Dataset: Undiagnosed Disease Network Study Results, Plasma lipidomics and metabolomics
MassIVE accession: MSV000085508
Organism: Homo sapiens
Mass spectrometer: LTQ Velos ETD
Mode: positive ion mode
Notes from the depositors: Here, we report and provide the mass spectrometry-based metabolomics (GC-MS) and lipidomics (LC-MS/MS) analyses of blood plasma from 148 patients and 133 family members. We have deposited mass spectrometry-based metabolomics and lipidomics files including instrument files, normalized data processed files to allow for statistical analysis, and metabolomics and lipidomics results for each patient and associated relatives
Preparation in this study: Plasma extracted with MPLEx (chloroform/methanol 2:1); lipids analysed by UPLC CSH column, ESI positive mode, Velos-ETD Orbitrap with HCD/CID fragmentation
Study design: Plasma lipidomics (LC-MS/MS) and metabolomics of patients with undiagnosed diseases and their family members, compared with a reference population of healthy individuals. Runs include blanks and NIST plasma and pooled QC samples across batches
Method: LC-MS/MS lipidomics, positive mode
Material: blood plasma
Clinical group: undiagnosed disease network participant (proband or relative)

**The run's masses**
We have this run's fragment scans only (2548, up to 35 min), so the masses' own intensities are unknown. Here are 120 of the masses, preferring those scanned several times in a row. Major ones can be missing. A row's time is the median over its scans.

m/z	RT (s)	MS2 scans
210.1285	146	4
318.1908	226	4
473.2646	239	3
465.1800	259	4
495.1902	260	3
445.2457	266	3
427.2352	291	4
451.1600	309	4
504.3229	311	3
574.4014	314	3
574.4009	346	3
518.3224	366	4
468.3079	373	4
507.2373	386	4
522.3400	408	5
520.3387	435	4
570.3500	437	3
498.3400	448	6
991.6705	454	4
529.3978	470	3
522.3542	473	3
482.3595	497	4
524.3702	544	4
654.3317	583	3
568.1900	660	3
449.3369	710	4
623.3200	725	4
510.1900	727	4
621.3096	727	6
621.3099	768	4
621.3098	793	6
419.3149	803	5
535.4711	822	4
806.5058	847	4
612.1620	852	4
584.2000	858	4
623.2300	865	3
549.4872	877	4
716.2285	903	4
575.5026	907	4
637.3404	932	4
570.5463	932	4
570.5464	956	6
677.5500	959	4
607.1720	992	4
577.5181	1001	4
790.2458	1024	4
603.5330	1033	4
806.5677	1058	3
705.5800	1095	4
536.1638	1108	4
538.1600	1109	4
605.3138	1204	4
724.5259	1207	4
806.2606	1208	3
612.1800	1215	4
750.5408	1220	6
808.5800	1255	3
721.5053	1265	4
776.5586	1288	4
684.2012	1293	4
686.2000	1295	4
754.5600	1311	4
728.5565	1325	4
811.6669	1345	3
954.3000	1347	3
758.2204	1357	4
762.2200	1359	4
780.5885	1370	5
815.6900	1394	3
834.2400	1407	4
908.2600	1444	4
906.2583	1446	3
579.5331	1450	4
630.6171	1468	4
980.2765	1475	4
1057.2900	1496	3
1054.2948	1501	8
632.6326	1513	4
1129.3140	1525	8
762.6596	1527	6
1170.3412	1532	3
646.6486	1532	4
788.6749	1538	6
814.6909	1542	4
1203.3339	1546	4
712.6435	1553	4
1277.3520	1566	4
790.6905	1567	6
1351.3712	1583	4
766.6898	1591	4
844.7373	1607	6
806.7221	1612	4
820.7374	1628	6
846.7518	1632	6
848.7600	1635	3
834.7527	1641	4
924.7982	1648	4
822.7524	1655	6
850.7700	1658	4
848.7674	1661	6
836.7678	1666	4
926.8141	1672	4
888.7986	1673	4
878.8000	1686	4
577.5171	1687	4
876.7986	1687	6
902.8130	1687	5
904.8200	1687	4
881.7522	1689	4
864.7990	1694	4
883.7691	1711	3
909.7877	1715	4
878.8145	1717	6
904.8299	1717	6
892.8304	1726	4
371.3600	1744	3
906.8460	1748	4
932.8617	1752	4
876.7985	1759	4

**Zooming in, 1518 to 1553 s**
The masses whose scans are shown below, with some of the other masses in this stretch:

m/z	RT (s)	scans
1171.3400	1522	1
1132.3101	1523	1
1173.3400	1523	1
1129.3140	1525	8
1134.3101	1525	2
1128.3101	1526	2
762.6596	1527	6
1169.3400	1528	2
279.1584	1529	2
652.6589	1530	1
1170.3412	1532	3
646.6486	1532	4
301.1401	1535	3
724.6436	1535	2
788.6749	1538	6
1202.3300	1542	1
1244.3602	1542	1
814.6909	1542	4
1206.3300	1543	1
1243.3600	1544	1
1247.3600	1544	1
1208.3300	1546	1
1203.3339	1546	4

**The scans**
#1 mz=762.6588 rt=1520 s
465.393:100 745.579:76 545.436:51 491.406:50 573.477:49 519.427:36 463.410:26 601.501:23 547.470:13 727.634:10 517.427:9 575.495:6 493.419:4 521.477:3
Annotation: Assigned ions: 547.470 C35H63O4+, 465.393 C29H53O4+. Composition C47H88NO6+; not identified further.

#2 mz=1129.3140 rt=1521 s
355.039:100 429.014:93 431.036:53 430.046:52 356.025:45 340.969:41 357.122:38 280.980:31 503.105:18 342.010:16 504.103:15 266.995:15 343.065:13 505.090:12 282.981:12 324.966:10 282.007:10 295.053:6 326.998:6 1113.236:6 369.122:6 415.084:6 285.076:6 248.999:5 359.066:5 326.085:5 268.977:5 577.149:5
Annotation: Likely siloxane background ion. A better scan would help confirm this. Confidence 0.93.

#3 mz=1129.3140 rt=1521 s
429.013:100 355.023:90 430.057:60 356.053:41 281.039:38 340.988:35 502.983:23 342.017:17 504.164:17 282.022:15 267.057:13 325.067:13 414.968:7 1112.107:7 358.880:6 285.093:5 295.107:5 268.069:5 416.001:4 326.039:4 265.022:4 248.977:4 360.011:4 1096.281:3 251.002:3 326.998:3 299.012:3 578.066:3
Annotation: Likely siloxane background ion. A better scan would help confirm this. Confidence 0.93.

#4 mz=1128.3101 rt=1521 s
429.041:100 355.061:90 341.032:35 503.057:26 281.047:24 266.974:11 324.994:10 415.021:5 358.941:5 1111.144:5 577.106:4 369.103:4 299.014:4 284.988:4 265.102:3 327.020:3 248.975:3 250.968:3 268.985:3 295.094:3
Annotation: Likely siloxane background ion. A better scan would help confirm this. Confidence 0.93.

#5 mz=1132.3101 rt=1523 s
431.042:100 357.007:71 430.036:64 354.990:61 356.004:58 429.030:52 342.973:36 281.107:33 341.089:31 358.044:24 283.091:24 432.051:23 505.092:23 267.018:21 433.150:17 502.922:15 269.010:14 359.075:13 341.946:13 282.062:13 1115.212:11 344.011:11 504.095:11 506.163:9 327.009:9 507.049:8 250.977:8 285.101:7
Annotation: Likely siloxane background ion. A better scan would help confirm this. Confidence 0.93.

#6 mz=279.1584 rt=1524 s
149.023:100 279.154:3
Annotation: Ion C16H23O4+, likely [M+H]+ of C16H22O4; structure open. Confidence 0.77. Class: Benzene and substituted derivatives.
Structure candidates for C16H22O4 [M+H]+, most likely first:
Dibutyl phthalate, CCCCOC(=O)c1ccccc1C(=O)OCCCC (0.27)
Diisobutyl phthalate, CC(C)COC(=O)c1ccccc1C(=O)OCC(C)C (0.07)
Octyl hydrogen phthalate, CCCCCCCCOC(=O)c1ccccc1C(=O)O (0.07)
other (0.59)

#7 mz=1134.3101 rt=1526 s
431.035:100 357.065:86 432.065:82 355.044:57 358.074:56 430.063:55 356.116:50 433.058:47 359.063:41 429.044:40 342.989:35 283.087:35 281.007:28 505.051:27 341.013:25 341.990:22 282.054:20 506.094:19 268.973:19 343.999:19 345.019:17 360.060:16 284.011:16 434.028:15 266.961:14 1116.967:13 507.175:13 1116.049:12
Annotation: Likely siloxane background ion. A better scan would help confirm this. Confidence 0.93.

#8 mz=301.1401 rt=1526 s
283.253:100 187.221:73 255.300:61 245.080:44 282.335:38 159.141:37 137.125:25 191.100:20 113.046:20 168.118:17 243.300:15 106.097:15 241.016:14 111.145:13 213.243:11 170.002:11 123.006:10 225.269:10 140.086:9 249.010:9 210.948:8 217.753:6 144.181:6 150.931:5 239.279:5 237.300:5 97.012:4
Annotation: Tentative composition C16H22NaO4+.

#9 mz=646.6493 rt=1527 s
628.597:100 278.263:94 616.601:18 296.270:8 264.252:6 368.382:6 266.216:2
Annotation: Composition C43H84NO2+; not identified further. A better scan would help confirm this.

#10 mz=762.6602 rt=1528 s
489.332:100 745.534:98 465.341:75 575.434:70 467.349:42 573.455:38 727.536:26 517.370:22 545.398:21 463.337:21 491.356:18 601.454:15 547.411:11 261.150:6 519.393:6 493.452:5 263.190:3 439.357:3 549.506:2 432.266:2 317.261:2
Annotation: Composition C47H88NO6+; not identified further. A better scan would help confirm this. Some main peaks are unassigned, so the spectrum may be mixed.

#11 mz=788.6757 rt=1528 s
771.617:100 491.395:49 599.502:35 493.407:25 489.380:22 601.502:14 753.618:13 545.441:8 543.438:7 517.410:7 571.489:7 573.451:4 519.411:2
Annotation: Tentative composition C49H90NO6+. Some main peaks are unassigned, so the spectrum may be mixed.

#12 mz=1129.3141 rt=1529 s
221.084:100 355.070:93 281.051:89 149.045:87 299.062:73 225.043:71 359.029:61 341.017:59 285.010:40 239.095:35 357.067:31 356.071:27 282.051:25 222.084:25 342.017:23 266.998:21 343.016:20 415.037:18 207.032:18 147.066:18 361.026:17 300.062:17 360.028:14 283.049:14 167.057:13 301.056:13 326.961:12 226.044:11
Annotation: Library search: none. Formula: undetermined. Low-mass fragments fit 167.057 C6H7N4O2+, 149.045 C5H9O5+.

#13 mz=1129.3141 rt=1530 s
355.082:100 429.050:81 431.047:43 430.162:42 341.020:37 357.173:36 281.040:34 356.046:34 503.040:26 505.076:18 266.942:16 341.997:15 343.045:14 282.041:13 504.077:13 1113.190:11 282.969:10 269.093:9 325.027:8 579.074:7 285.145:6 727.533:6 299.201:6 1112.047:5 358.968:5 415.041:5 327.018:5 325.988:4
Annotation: Likely siloxane background ion. A better scan would help confirm this. Confidence 0.93.

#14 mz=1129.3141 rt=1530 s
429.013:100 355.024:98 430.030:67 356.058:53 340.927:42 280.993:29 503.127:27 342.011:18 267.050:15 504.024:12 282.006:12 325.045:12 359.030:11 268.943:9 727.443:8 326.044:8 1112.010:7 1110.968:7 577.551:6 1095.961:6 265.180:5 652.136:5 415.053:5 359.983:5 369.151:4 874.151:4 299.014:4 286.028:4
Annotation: Likely siloxane background ion. A better scan would help confirm this. Confidence 0.93.

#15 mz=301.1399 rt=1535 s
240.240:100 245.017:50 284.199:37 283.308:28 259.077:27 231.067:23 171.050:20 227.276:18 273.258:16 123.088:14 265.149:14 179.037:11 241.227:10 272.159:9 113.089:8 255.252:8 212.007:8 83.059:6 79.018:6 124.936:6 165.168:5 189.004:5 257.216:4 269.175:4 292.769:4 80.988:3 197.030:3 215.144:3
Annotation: Tentative composition C16H22NaO4+. A better scan would help confirm this.

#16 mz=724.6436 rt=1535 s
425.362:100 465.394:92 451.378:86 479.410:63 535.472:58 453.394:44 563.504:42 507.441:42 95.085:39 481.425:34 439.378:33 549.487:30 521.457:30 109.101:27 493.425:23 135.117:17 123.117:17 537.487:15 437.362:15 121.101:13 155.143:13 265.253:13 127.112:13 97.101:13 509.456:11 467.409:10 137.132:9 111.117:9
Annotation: Peaks explained: 465.394 C29H53O4+, 425.362 C26H49O4+. [M+NH4]+ of TG 41:1, C44H82O6 (rule-based lipid annotation).

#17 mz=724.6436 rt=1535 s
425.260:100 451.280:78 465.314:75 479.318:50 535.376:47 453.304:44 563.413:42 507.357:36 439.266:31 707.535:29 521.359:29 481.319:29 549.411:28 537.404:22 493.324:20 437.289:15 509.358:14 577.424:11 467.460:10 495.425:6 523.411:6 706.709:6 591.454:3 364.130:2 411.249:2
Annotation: Composition C44H86NO6+; not identified further. A better scan would help confirm this. Some main peaks are unassigned, so the spectrum may be mixed.

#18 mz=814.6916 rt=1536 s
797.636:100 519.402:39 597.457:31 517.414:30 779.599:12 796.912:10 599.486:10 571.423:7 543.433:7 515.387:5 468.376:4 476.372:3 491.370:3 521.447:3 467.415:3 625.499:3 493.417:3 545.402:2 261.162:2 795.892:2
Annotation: Tentative composition C51H92NO6+. A better scan would help confirm this. Some main peaks are unassigned, so the spectrum may be mixed.

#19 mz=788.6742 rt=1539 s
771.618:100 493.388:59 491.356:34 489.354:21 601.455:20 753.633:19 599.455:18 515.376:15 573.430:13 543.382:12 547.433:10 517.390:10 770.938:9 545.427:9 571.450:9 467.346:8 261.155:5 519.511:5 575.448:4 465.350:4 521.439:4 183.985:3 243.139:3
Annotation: Fragments: 517.390 C32H53O5+, 493.388 C30H53O5+. Tentative composition C49H90NO6+. Some main peaks are unassigned, so the spectrum may be mixed.

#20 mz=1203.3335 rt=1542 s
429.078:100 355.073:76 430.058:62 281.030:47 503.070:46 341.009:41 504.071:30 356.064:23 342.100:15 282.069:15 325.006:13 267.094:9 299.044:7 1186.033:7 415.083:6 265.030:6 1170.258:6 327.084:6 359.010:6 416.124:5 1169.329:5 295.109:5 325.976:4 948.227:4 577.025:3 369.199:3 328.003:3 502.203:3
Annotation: Likely siloxane background ion. A better scan would help confirm this. Confidence 0.93.

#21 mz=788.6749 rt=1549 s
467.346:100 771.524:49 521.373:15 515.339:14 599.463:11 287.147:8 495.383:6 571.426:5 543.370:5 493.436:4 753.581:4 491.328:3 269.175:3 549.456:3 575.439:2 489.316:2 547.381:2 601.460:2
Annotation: Tentative composition C49H90NO6+. Some main peaks are unassigned, so the spectrum may be mixed.

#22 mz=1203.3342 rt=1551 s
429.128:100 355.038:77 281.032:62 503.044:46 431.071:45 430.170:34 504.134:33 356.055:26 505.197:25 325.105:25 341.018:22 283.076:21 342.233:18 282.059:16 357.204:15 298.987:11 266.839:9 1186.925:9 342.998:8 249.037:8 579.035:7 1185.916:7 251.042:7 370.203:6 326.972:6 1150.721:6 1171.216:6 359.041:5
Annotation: Likely siloxane background ion. A better scan would help confirm this. Confidence 0.93.

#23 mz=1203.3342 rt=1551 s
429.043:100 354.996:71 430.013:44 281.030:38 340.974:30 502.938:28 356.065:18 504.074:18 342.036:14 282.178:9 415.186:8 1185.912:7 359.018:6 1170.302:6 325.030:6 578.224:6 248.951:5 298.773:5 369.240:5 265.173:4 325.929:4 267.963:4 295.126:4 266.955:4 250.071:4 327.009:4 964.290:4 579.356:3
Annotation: Likely siloxane background ion. A better scan would help confirm this. Confidence 0.93.

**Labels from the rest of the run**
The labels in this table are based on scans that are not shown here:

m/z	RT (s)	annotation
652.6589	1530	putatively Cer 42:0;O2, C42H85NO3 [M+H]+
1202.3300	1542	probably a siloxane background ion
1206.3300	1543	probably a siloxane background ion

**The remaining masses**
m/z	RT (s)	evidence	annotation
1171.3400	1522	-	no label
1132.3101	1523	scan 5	probably a siloxane background ion
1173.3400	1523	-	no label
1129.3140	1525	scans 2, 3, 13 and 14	probably a siloxane background ion
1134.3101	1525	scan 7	probably a siloxane background ion
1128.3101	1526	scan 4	probably a siloxane background ion
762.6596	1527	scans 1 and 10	probably C47H88NO6+
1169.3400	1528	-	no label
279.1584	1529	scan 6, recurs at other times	probably C16H22O4 [M+H]+ (perhaps background, or a peak's tail)
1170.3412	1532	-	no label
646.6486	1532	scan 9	probably C43H84NO2+
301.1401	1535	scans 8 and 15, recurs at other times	tentatively C16H22NaO4+ (perhaps background, or a peak's tail)
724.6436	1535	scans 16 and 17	TG 41:1, C44H82O6 [M+NH4]+
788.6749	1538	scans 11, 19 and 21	tentatively C49H90NO6+ (the spectrum may be mixed)
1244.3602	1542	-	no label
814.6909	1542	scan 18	tentatively C51H92NO6+ (the spectrum may be mixed)
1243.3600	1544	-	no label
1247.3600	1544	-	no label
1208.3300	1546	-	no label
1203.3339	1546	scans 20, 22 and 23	probably a siloxane background ion